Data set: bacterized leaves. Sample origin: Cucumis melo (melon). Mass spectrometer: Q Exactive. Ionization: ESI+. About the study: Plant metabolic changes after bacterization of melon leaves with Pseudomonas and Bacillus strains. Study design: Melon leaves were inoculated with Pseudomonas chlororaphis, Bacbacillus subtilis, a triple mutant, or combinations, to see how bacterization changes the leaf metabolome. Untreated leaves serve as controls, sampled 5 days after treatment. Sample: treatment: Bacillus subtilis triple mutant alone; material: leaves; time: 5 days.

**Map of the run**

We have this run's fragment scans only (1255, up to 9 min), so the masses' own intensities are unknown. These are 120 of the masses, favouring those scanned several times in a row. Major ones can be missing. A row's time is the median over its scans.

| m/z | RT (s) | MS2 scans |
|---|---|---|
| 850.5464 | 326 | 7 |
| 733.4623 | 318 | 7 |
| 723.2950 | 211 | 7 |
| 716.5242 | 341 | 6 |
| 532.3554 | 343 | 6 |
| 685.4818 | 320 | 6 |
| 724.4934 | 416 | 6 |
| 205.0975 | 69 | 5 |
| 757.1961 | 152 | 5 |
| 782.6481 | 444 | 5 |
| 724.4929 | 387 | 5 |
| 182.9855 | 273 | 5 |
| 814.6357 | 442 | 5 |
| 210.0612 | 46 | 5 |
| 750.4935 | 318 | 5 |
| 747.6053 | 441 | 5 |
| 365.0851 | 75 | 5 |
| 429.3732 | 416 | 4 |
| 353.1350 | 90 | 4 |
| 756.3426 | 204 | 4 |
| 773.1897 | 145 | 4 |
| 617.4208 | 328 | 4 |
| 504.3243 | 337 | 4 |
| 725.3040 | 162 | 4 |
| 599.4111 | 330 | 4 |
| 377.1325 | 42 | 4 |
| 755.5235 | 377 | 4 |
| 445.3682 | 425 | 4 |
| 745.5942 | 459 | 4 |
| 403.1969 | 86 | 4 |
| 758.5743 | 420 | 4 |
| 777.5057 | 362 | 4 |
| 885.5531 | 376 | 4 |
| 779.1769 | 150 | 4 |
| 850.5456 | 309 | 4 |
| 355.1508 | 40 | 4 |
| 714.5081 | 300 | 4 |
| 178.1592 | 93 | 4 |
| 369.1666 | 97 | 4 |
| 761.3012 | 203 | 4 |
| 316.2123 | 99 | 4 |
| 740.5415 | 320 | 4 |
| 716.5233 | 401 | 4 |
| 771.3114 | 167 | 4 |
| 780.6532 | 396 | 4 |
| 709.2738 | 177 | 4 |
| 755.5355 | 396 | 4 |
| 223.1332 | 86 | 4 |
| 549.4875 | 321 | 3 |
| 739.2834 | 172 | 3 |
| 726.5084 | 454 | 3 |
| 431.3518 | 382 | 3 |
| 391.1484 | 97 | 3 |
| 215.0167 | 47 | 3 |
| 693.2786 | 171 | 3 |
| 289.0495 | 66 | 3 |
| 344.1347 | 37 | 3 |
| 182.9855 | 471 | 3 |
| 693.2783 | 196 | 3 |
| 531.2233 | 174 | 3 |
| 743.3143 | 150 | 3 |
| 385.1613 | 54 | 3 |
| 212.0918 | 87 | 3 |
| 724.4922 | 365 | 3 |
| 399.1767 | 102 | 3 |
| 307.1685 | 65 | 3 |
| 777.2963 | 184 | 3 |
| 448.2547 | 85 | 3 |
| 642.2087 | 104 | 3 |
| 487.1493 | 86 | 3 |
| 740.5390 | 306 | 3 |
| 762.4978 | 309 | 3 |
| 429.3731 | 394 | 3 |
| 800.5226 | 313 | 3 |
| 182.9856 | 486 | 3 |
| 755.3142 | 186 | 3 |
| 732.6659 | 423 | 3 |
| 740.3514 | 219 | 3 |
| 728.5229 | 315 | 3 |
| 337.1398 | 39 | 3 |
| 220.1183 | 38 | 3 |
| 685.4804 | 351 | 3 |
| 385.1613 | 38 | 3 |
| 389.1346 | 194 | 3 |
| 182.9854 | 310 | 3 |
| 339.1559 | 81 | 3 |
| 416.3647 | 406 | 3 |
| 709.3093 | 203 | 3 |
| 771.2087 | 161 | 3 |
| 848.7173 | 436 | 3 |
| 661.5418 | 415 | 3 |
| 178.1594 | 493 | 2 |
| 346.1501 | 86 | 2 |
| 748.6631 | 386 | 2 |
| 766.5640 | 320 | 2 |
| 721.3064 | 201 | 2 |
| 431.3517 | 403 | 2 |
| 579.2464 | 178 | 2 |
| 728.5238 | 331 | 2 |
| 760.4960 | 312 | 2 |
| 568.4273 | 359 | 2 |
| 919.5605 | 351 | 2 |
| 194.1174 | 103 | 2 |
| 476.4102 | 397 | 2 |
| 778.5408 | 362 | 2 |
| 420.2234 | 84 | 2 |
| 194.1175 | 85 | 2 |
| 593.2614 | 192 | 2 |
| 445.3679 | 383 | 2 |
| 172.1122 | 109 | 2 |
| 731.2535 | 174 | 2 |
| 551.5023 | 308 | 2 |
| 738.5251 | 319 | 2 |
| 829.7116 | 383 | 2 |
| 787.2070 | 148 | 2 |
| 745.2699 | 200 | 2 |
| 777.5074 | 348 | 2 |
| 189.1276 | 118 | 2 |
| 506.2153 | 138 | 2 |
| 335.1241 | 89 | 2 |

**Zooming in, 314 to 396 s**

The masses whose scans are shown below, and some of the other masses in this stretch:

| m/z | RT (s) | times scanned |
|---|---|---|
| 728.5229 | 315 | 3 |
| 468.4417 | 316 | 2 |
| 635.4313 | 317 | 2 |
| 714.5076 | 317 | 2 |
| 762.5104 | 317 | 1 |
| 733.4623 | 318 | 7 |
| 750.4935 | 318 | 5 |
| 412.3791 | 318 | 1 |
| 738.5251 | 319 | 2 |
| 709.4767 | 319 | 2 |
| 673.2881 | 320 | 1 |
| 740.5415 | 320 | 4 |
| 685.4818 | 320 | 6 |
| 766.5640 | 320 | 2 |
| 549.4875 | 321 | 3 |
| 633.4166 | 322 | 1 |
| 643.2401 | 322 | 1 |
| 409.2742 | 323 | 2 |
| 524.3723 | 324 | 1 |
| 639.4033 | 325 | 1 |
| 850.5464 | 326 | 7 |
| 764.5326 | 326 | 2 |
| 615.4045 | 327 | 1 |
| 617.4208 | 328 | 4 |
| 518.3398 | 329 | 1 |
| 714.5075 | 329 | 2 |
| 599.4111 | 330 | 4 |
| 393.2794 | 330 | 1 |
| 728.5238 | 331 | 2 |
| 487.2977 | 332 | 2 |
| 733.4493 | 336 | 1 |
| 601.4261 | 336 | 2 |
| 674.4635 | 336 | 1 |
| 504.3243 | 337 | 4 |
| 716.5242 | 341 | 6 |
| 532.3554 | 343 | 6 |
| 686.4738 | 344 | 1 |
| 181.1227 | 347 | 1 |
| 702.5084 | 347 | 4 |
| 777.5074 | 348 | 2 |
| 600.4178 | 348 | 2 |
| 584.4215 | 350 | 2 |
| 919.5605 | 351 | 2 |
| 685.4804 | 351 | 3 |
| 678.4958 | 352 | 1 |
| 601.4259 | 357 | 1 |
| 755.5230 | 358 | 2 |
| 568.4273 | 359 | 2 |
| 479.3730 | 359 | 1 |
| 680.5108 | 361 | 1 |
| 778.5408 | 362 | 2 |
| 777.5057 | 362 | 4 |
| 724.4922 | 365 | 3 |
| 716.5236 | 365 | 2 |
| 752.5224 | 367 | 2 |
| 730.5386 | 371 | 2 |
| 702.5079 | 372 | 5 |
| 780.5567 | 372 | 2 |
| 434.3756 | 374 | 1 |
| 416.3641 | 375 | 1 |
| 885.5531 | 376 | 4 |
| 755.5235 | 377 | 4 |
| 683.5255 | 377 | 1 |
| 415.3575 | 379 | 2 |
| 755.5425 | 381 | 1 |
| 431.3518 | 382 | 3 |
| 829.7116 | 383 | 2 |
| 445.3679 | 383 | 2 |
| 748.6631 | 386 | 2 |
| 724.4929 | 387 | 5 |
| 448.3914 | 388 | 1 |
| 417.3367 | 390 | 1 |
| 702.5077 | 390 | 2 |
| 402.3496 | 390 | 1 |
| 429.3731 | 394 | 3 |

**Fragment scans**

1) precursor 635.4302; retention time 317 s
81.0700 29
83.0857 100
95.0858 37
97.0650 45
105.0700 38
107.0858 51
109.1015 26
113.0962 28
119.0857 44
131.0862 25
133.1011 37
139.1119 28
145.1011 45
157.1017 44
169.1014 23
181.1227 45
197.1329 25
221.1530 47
Tentative composition C40H59O6+. Another ion of the same compound would help confirm this. Estimated probability 0.52.
Peak assignments: 81.0700 C6H9+ | 83.0857 C6H11+ | 95.0858 C7H11+ | 97.0650 C6H9O+ | 105.0700 C8H9+ | 107.0858 C8H11+ | 109.1015 C8H13+ | 113.0962 C7H13O+ | 119.0857 C9H11+ | 131.0862 C10H11+ | 133.1011 C10H13+ | 139.1119 C9H15O+ | 145.1011 C11H13+ | 157.1017 C12H13+ | 169.1014 C13H13+ | 181.1227 C11H17O2+ | 197.1329 C15H17+ | 221.1530 C14H21O2+

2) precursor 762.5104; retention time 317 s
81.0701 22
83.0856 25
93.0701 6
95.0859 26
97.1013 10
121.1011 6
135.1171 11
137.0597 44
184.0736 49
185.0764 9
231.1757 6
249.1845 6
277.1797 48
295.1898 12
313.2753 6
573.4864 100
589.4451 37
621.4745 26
Small ions: 135.1171 C10H15+, 121.1011 C9H13+, 97.1013 C7H13+, 95.0859 C7H11+, 93.0701 C7H9+, 83.0856 C6H11+, 81.0701 C6H9+. Formula: undetermined. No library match.

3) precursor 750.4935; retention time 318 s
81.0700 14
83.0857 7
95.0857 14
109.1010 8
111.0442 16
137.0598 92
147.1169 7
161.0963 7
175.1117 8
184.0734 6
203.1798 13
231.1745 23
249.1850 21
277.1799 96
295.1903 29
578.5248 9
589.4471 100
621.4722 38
Small ions: 147.1169 C11H15+, 111.0442 C6H7O2+, 109.1010 C8H13+, 95.0857 C7H11+, 83.0857 C6H11+, 81.0700 C6H9+. Tentative formulas, best first: C45H68NO8+, score 0.28. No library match.

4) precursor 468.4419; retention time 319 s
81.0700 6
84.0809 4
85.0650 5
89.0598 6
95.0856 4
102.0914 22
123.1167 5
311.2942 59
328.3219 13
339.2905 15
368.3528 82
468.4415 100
Tentatively CCCCCCCCCCCCCCCCCC(=O)OCCN1C(C)(C)CC(O)CC1(C)C or a related isomer (C29H57NO3, [M+H]+). Estimated probability 0.54.
Peak assignments: 81.0700 C6H9+ | 84.0809 C5H10N+ | 85.0650 C5H9O+ | 95.0856 C7H11+ | 102.0914 C5H12NO+ | 123.1167 C9H15+ | 311.2942 C20H39O2+ (loss of C9H19NO) | 328.3219 C20H42NO2+ (loss of C9H16O) | 339.2905 C21H39O3+ (loss of C8H19N) | 368.3528 C23H46NO2+ (loss of C6H12O) | 468.4415 C29H58NO3+ (precursor)

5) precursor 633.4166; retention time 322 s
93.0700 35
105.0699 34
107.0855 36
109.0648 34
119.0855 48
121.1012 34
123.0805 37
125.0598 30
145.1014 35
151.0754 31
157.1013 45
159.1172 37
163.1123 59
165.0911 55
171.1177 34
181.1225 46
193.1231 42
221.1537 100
Tentative composition C40H57O6+. Estimated probability 0.64.
Peak assignments: 93.0700 C7H9+ | 105.0699 C8H9+ | 107.0855 C8H11+ | 109.0648 C7H9O+ | 119.0855 C9H11+ | 121.1012 C9H13+ | 123.0805 C8H11O+ | 125.0598 C7H9O2+ | 145.1014 C11H13+ | 151.0754 C9H11O2+ | 157.1013 C12H13+ | 159.1172 C12H15+ | 163.1123 C11H15O+ | 165.0911 C10H13O2+ | 171.1177 C13H15+ | 181.1225 C11H17O2+ | 193.1231 C12H17O2+ | 221.1537 C14H21O2+

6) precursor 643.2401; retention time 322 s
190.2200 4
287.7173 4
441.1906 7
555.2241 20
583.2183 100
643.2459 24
Likely formula C34H34N4O9 ([M+H]+, ion C34H35N4O9+). Estimated probability 0.82.
Peak assignments: 441.1906 C25H29O7+ | 555.2241 C31H31N4O6+ (loss of C3H4O3) | 583.2183 C32H31N4O7+ (loss of C2H4O2) | 643.2459 C34H35N4O9+ (precursor)

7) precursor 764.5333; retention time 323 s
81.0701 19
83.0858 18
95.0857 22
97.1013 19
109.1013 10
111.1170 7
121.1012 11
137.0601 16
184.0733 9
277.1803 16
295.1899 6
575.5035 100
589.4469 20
Small ions: 137.0601 C8H9O2+, 121.1012 C9H13+, 111.1170 C8H15+, 109.1013 C8H13+, 97.1013 C7H13+, 95.0857 C7H11+, 83.0858 C6H11+, 81.0701 C6H9+. Formula: undetermined. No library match.

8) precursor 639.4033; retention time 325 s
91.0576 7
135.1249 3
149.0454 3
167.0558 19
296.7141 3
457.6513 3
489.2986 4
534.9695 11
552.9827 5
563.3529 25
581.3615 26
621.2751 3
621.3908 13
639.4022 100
Tentative composition C40H56NaO5+. Another ion of the same compound would help confirm this.

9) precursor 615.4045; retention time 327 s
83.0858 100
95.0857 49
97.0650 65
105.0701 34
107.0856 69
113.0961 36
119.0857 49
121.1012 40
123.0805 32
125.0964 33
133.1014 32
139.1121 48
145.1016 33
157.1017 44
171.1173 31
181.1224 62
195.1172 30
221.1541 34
Tentative composition C40H55O5+. Another ion of the same compound would help confirm this. Estimated probability 0.89.
Peak assignments: 83.0858 C6H11+ | 95.0857 C7H11+ | 97.0650 C6H9O+ | 105.0701 C8H9+ | 107.0856 C8H11+ | 113.0961 C7H13O+ | 119.0857 C9H11+ | 121.1012 C9H13+ | 123.0805 C8H11O+ | 125.0964 C8H13O+ | 133.1014 C10H13+ | 139.1121 C9H15O+ | 145.1016 C11H13+ | 157.1017 C12H13+ | 171.1173 C13H15+ | 181.1224 C11H17O2+ | 195.1172 C15H15+ | 221.1541 C14H21O2+

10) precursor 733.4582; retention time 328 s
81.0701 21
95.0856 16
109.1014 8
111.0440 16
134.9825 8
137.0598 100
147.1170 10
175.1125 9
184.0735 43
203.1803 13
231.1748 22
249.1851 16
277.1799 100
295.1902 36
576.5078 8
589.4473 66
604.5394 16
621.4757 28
Small ions: 147.1170 C11H15+, 111.0440 C6H7O2+, 109.1014 C8H13+, 95.0856 C7H11+, 81.0701 C6H9+. Formula: undetermined. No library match.

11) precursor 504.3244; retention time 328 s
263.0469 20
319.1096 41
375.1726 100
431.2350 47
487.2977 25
[M+NH4]+ of C29H43O4P; best candidate, uncertain: CC(C)(C)c1cc2c(c(C(C)(C)C)c1)OP(=O)(O)Oc1c(cc(C(C)(C)C)cc1C(C)(C)C)C2. Estimated probability 0.63.
Peak assignments: 263.0469 C13H12O4P+ | 319.1096 C17H20O4P+ (loss of C12H27N) | 375.1726 C21H28O4P+ (loss of C8H19N) | 431.2350 C25H36O4P+ (loss of C4H11N) | 487.2977 C29H44O4P+ (loss of NH3)
Possible structures for C29H43O4P [M+NH4]+ (probability): CC(C)(C)c1cc2c(c(C(C)(C)C)c1)OP(=O)(O)Oc1c(cc(C(C)(C)C)cc1C(C)(C)C)C2, p=0.63 | other, p=0.37

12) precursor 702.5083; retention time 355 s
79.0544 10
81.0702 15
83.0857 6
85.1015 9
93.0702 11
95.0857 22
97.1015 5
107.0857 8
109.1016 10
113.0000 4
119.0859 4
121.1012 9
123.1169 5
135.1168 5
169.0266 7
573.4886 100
Ion formula C38H73NO8P+; adduct and structure open. Estimated probability 0.99.
Peak assignments: 79.0544 C6H7+ | 81.0702 C6H9+ | 83.0857 C6H11+ | 85.1015 C6H13+ | 93.0702 C7H9+ | 95.0857 C7H11+ | 97.1015 C7H13+ | 107.0857 C8H11+ | 109.1016 C8H13+ | 113.0000 CH6O4P+ | 119.0859 C9H11+ | 121.1012 C9H13+ | 123.1169 C9H15+ | 135.1168 C10H15+ | 169.0266 C4H10O5P+ | 573.4886 C37H65O4+

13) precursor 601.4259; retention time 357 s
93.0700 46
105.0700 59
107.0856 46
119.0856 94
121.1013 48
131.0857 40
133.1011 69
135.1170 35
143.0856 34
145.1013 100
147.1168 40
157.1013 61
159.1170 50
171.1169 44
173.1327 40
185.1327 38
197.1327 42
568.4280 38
Ion formula C40H57O4+; adduct and structure open. Estimated probability 1.00. Likely class: Prenol lipids.
Peak assignments: 93.0700 C7H9+ | 105.0700 C8H9+ | 107.0856 C8H11+ | 119.0856 C9H11+ | 121.1013 C9H13+ | 131.0857 C10H11+ | 133.1011 C10H13+ | 135.1170 C10H15+ | 143.0856 C11H11+ | 145.1013 C11H13+ | 147.1168 C11H15+ | 157.1013 C12H13+ | 159.1170 C12H15+ | 171.1169 C13H15+ | 173.1327 C13H17+ | 185.1327 C14H17+ | 197.1327 C15H17+

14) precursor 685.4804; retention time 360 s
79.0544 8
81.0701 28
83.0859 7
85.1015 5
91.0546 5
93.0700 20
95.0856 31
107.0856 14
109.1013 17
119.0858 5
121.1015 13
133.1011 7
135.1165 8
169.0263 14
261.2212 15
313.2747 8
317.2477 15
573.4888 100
Likely formula C38H69O8P ([M+H]+, ion C38H70O8P+). Estimated probability 0.99.
Peak assignments: 79.0544 C6H7+ | 81.0701 C6H9+ | 83.0859 C6H11+ | 85.1015 C6H13+ | 91.0546 C7H7+ | 93.0700 C7H9+ | 95.0856 C7H11+ | 107.0856 C8H11+ | 109.1013 C8H13+ | 119.0858 C9H11+ | 121.1015 C9H13+ | 133.1011 C10H13+ | 135.1165 C10H15+ | 169.0263 C4H10O5P+ | 261.2212 C18H29O+ | 313.2747 C19H37O3+ | 317.2477 C21H33O2+ | 573.4888 C37H65O4+ (loss of CH5O4P)

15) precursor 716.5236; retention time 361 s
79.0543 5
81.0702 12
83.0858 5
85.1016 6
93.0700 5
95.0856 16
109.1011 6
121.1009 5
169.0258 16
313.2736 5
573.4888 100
Ion formula C39H75NO8P+; adduct and structure open. Estimated probability 0.99. Likely class: Glycerophospholipids.
Peak assignments: 79.0543 C6H7+ | 81.0702 C6H9+ | 83.0858 C6H11+ | 85.1016 C6H13+ | 93.0700 C7H9+ | 95.0856 C7H11+ | 109.1011 C8H13+ | 121.1009 C9H13+ | 169.0258 C4H10O5P+ | 313.2736 C19H37O3+ | 573.4888 C37H65O4+

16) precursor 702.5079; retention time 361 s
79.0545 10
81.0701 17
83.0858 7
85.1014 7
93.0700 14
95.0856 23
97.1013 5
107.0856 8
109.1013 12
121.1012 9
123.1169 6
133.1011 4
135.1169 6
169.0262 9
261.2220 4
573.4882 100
Ion formula C38H73NO8P+; adduct and structure open. Estimated probability 0.99. Likely class: Glycerophospholipids.
Peak assignments: 79.0545 C6H7+ | 81.0701 C6H9+ | 83.0858 C6H11+ | 85.1014 C6H13+ | 93.0700 C7H9+ | 95.0856 C7H11+ | 97.1013 C7H13+ | 107.0856 C8H11+ | 109.1013 C8H13+ | 121.1012 C9H13+ | 123.1169 C9H15+ | 133.1011 C10H13+ | 135.1169 C10H15+ | 169.0262 C4H10O5P+ | 261.2220 C18H29O+ | 573.4882 C37H65O4+

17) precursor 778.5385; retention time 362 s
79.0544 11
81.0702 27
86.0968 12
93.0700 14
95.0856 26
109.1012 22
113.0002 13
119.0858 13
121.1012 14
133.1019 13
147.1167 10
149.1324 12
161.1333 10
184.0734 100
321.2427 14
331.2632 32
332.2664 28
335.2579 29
PC 36:6, C44H76NO8P, [M+H]+; phosphatidylcholine by its class-specific fragments.
Peak assignments: 79.0544 C6H7+ | 81.0702 C6H9+ | 86.0968 C5H12N+ | 93.0700 C7H9+ | 95.0856 C7H11+ | 109.1012 C8H13+ | 113.0002 CH6O4P+ | 119.0858 C9H11+ | 121.1012 C9H13+ | 133.1019 C10H13+ | 147.1167 C11H15+ | 149.1324 C11H17+ | 161.1333 C12H17+ | 184.0734 C5H15NO4P+ | 321.2427 C20H33O3+ | 331.2632 C22H35O2+ | 335.2579 C21H35O3+

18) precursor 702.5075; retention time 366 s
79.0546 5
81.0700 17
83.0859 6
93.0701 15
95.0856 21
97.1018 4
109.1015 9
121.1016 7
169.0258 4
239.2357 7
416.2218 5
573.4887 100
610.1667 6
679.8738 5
Ion formula C38H73NO8P+; adduct and structure open. Estimated probability 0.99.
Peak assignments: 79.0546 C6H7+ | 81.0700 C6H9+ | 83.0859 C6H11+ | 93.0701 C7H9+ | 95.0856 C7H11+ | 97.1018 C7H13+ | 109.1015 C8H13+ | 121.1016 C9H13+ | 169.0258 C4H10O5P+ | 573.4887 C37H65O4+

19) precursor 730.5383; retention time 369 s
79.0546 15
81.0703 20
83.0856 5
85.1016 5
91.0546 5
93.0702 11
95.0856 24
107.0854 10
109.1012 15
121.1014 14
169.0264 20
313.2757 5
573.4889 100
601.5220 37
Ion formula C40H77NO8P+; adduct and structure open. Estimated probability 0.95. Likely class: Glycerophospholipids.
Peak assignments: 79.0546 C6H7+ | 81.0703 C6H9+ | 83.0856 C6H11+ | 85.1016 C6H13+ | 91.0546 C7H7+ | 93.0702 C7H9+ | 95.0856 C7H11+ | 107.0854 C8H11+ | 109.1012 C8H13+ | 121.1014 C9H13+ | 169.0264 C4H10O5P+ | 573.4889 C37H65O4+

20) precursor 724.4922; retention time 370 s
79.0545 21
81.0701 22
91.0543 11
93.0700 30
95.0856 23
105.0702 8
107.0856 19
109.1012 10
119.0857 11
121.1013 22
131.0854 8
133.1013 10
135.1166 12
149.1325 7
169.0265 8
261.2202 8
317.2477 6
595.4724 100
Ion formula C38H72NNaO8P+; adduct and structure open. Another ion of the same compound would help confirm this. Estimated probability 0.90.
Peak assignments: 79.0545 C6H7+ | 81.0701 C6H9+ | 91.0543 C7H7+ | 93.0700 C7H9+ | 95.0856 C7H11+ | 105.0702 C8H9+ | 107.0856 C8H11+ | 109.1012 C8H13+ | 119.0857 C9H11+ | 121.1013 C9H13+ | 131.0854 C10H11+ | 133.1013 C10H13+ | 135.1166 C10H15+ | 149.1325 C11H17+ | 317.2477 C21H33O2+

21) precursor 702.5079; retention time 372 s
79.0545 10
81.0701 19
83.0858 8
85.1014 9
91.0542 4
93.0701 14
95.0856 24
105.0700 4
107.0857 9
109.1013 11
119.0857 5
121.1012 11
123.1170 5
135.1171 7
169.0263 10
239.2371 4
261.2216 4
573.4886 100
Ion formula C38H73NO8P+; adduct and structure open. Estimated probability 0.99. Likely class: Glycerophospholipids.
Peak assignments: 79.0545 C6H7+ | 81.0701 C6H9+ | 83.0858 C6H11+ | 85.1014 C6H13+ | 91.0542 C7H7+ | 93.0701 C7H9+ | 95.0856 C7H11+ | 105.0700 C8H9+ | 107.0857 C8H11+ | 109.1013 C8H13+ | 119.0857 C9H11+ | 121.1012 C9H13+ | 123.1170 C9H15+ | 135.1171 C10H15+ | 169.0263 C4H10O5P+ | 239.2371 C16H31O+ | 261.2216 C18H29O+ | 573.4886 C37H65O4+

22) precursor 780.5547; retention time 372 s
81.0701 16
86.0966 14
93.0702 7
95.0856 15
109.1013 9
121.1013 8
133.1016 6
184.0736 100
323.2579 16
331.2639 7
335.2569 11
[M+H]+ of PC 36:5, C44H78NO8P (rule-based lipid annotation).
Peak assignments: 81.0701 C6H9+ | 86.0966 C5H12N+ | 93.0702 C7H9+ | 95.0856 C7H11+ | 109.1013 C8H13+ | 121.1013 C9H13+ | 133.1016 C10H13+ | 184.0736 C5H15NO4P+ | 323.2579 C20H35O3+ | 331.2639 C22H35O2+

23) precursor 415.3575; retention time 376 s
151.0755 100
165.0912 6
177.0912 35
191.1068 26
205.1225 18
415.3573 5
Ion formula C28H47O2+; adduct and structure open. Estimated probability 0.99.
Peak assignments: 151.0755 C9H11O2+ | 165.0912 C10H13O2+ | 177.0912 C11H13O2+ | 191.1068 C12H15O2+ | 205.1225 C13H17O2+ | 415.3573 C28H47O2+ (precursor)

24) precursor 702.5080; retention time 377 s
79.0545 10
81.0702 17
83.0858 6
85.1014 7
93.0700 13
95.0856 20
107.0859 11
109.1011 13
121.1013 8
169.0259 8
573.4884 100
Ion formula C38H73NO8P+; adduct and structure open. Estimated probability 0.99.
Peak assignments: 79.0545 C6H7+ | 81.0702 C6H9+ | 83.0858 C6H11+ | 85.1014 C6H13+ | 93.0700 C7H9+ | 95.0856 C7H11+ | 107.0859 C8H11+ | 109.1011 C8H13+ | 121.1013 C9H13+ | 169.0259 C4H10O5P+ | 573.4884 C37H65O4+

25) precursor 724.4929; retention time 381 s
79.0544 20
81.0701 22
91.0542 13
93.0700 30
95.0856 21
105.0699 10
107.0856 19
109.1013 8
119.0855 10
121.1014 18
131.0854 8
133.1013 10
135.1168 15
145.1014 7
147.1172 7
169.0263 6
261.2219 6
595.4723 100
Ion formula C38H72NNaO8P+; adduct and structure open. Another ion of the same compound would help confirm this. Estimated probability 0.91.
Peak assignments: 79.0544 C6H7+ | 81.0701 C6H9+ | 91.0542 C7H7+ | 93.0700 C7H9+ | 95.0856 C7H11+ | 105.0699 C8H9+ | 107.0856 C8H11+ | 109.1013 C8H13+ | 119.0855 C9H11+ | 121.1014 C9H13+ | 131.0854 C10H11+ | 133.1013 C10H13+ | 135.1168 C10H15+ | 145.1014 C11H13+ | 147.1172 C11H15+ | 261.2219 C18H29O+

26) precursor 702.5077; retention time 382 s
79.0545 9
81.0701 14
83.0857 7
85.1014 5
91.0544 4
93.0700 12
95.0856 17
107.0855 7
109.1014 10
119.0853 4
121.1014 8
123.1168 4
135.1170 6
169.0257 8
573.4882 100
Ion formula C38H73NO8P+; adduct and structure open. Estimated probability 0.99. Likely class: Glycerophospholipids.
Peak assignments: 79.0545 C6H7+ | 81.0701 C6H9+ | 83.0857 C6H11+ | 85.1014 C6H13+ | 91.0544 C7H7+ | 93.0700 C7H9+ | 95.0856 C7H11+ | 107.0855 C8H11+ | 109.1014 C8H13+ | 119.0853 C9H11+ | 121.1014 C9H13+ | 123.1168 C9H15+ | 135.1170 C10H15+ | 169.0257 C4H10O5P+ | 573.4882 C37H65O4+

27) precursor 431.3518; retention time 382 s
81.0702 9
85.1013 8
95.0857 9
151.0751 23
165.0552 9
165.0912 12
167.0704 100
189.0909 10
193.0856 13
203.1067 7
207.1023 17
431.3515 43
Ion formula C28H47O3+; adduct and structure open. Estimated probability 0.99.
Peak assignments: 81.0702 C6H9+ | 85.1013 C6H13+ | 95.0857 C7H11+ | 151.0751 C9H11O2+ | 165.0552 C9H9O3+ | 165.0912 C10H13O2+ | 167.0704 C9H11O3+ | 189.0909 C12H13O2+ | 193.0856 C11H13O3+ | 203.1067 C13H15O2+ | 207.1023 C12H15O3+ | 431.3515 C28H47O3+ (precursor)

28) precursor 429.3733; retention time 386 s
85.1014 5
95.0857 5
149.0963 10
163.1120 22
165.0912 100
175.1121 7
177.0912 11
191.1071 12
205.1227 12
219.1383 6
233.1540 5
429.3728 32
Ion formula C29H49O2+; adduct and structure open. Estimated probability 0.99. Likely class: Prenol lipids.
Peak assignments: 85.1014 C6H13+ | 95.0857 C7H11+ | 149.0963 C10H13O+ | 163.1120 C11H15O+ | 165.0912 C10H13O2+ | 175.1121 C12H15O+ | 177.0912 C11H13O2+ | 191.1071 C12H15O2+ | 205.1227 C13H17O2+ | 219.1383 C14H19O2+ | 233.1540 C15H21O2+ (loss of C14H28) | 429.3728 C29H49O2+ (precursor)

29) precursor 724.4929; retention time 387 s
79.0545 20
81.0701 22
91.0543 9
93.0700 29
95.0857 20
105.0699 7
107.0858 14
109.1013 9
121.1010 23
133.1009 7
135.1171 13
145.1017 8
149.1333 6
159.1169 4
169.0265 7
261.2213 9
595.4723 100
Ion formula C38H72NNaO8P+; adduct and structure open. Another ion of the same compound would help confirm this. Estimated probability 0.93.
Peak assignments: 79.0545 C6H7+ | 81.0701 C6H9+ | 91.0543 C7H7+ | 93.0700 C7H9+ | 95.0857 C7H11+ | 105.0699 C8H9+ | 107.0858 C8H11+ | 109.1013 C8H13+ | 121.1010 C9H13+ | 133.1009 C10H13+ | 135.1171 C10H15+ | 145.1017 C11H13+ | 149.1333 C11H17+ | 159.1169 C12H15+ | 261.2213 C18H29O+

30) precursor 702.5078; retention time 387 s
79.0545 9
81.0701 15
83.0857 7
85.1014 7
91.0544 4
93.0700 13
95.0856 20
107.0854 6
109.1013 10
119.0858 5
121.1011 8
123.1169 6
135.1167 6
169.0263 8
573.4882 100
Ion formula C38H73NO8P+; adduct and structure open. Estimated probability 0.99. Likely class: Glycerophospholipids.
Peak assignments: 79.0545 C6H7+ | 81.0701 C6H9+ | 83.0857 C6H11+ | 85.1014 C6H13+ | 91.0544 C7H7+ | 93.0700 C7H9+ | 95.0856 C7H11+ | 107.0854 C8H11+ | 109.1013 C8H13+ | 119.0858 C9H11+ | 121.1011 C9H13+ | 123.1169 C9H15+ | 135.1167 C10H15+ | 169.0263 C4H10O5P+ | 573.4882 C37H65O4+

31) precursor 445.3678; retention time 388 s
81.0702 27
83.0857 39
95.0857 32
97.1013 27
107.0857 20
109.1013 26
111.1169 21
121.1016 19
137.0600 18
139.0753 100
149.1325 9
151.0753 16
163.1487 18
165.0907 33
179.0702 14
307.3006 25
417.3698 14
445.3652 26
Ion formula C29H49O3+; adduct and structure open. Estimated probability 0.98.
Peak assignments: 81.0702 C6H9+ | 83.0857 C6H11+ | 95.0857 C7H11+ | 97.1013 C7H13+ | 107.0857 C8H11+ | 109.1013 C8H13+ | 111.1169 C8H15+ | 121.1016 C9H13+ | 137.0600 C8H9O2+ | 139.0753 C8H11O2+ | 149.1325 C11H17+ | 151.0753 C9H11O2+ | 163.1487 C12H19+ | 165.0907 C10H13O2+ | 179.0702 C10H11O3+ | 307.3006 C21H39O+ (loss of C8H10O2) | 445.3652 C29H49O3+ (precursor)

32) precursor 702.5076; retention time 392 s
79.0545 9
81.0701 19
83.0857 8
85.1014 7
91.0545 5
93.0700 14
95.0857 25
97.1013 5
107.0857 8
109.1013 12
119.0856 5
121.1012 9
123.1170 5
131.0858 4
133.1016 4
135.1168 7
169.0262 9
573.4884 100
Ion formula C38H73NO8P+; adduct and structure open. Estimated probability 0.99. Likely class: Glycerophospholipids.
Peak assignments: 79.0545 C6H7+ | 81.0701 C6H9+ | 83.0857 C6H11+ | 85.1014 C6H13+ | 91.0545 C7H7+ | 93.0700 C7H9+ | 95.0857 C7H11+ | 97.1013 C7H13+ | 107.0857 C8H11+ | 109.1013 C8H13+ | 119.0856 C9H11+ | 121.1012 C9H13+ | 123.1170 C9H15+ | 131.0858 C10H11+ | 133.1016 C10H13+ | 135.1168 C10H15+ | 169.0262 C4H10O5P+ | 573.4884 C37H65O4+

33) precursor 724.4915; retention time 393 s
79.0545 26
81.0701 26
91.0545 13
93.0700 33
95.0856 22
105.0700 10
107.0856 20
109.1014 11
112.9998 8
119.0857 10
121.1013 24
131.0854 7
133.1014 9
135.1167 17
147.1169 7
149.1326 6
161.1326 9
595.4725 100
Ion formula C38H72NNaO8P+; adduct and structure open. Another ion of the same compound would help confirm this. Estimated probability 0.96.
Peak assignments: 79.0545 C6H7+ | 81.0701 C6H9+ | 91.0545 C7H7+ | 93.0700 C7H9+ | 95.0856 C7H11+ | 105.0700 C8H9+ | 107.0856 C8H11+ | 109.1014 C8H13+ | 119.0857 C9H11+ | 121.1013 C9H13+ | 131.0854 C10H11+ | 133.1014 C10H13+ | 135.1167 C10H15+ | 147.1169 C11H15+ | 149.1326 C11H17+ | 161.1326 C12H17+

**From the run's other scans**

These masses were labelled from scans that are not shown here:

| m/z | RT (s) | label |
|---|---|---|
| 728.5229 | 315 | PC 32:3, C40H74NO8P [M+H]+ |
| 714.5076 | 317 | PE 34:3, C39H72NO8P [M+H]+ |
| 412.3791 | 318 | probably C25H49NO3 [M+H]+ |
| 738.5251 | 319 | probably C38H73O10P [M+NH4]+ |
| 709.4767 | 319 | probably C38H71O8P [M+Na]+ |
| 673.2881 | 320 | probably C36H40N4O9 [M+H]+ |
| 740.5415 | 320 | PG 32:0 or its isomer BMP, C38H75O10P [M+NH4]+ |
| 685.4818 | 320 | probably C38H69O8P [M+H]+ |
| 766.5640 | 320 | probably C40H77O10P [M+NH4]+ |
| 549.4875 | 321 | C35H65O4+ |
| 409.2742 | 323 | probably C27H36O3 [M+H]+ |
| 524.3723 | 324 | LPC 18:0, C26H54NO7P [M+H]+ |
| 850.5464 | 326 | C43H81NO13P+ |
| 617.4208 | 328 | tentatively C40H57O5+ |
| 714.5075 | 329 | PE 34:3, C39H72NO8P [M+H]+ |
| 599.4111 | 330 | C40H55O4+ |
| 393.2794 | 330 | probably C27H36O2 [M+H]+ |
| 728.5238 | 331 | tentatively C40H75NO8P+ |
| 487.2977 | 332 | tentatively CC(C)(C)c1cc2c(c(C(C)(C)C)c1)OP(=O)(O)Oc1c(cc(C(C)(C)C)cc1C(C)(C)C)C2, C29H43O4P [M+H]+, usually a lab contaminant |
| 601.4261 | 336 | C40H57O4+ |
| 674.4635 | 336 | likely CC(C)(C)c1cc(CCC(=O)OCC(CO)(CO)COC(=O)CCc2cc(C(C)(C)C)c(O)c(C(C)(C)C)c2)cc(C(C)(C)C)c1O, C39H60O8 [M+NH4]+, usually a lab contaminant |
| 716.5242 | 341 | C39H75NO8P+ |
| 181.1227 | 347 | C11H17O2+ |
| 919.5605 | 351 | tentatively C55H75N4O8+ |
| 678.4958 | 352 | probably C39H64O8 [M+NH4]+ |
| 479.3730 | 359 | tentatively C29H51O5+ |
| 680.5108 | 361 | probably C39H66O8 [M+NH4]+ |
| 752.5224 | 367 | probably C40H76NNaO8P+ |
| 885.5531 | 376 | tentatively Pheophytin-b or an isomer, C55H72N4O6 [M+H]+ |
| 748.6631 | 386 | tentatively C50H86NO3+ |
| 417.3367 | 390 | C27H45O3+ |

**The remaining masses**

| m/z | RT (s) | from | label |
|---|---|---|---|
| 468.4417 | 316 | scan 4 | tentatively CCCCCCCCCCCCCCCCCC(=O)OCCN1C(C)(C)CC(O)CC1(C)C or an isomer, C29H57NO3 [M+H]+, usually a lab contaminant |
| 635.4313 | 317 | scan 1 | tentatively C40H59O6+ |
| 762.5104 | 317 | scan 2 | no label |
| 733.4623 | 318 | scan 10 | no label |
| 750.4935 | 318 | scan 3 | no label |
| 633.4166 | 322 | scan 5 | tentatively C40H57O6+ |
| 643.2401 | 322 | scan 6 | probably C34H34N4O9 [M+H]+ |
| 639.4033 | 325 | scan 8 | tentatively C40H56NaO5+ |
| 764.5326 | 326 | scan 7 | no label |
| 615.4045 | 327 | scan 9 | tentatively C40H55O5+ |
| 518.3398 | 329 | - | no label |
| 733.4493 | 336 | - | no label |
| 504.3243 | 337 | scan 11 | tentatively CC(C)(C)c1cc2c(c(C(C)(C)C)c1)OP(=O)(O)Oc1c(cc(C(C)(C)C)cc1C(C)(C)C)C2, C29H43O4P [M+NH4]+, usually a lab contaminant |
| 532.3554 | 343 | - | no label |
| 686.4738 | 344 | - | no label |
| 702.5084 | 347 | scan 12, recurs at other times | C38H73NO8P+ (perhaps background, or a peak's tail) |
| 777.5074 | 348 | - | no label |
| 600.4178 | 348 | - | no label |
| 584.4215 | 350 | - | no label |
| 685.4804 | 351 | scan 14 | probably C38H69O8P [M+H]+ |
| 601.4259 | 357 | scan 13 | C40H57O4+ |
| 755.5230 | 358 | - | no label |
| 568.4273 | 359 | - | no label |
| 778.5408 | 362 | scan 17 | PC 36:6, C44H76NO8P [M+H]+ |
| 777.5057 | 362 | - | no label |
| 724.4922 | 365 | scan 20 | probably C38H72NNaO8P+ |
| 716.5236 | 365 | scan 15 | C39H75NO8P+ |
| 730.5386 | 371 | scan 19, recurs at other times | C40H77NO8P+ (perhaps background, or a peak's tail) |
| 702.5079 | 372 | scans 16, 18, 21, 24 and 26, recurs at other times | C38H73NO8P+ (perhaps background, or a peak's tail) |
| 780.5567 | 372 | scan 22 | PC 36:5, C44H78NO8P [M+H]+ |
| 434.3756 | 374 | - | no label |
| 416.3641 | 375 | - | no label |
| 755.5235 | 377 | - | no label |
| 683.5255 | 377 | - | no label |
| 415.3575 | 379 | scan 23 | C28H47O2+ |
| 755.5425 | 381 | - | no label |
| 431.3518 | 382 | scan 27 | C28H47O3+ |
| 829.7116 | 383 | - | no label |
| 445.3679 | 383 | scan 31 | C29H49O3+ |
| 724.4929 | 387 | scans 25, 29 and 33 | probably C38H72NNaO8P+ |
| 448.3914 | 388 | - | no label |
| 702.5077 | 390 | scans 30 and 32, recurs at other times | C38H73NO8P+ (perhaps background, or a peak's tail) |
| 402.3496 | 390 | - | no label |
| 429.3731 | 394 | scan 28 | C29H49O2+ |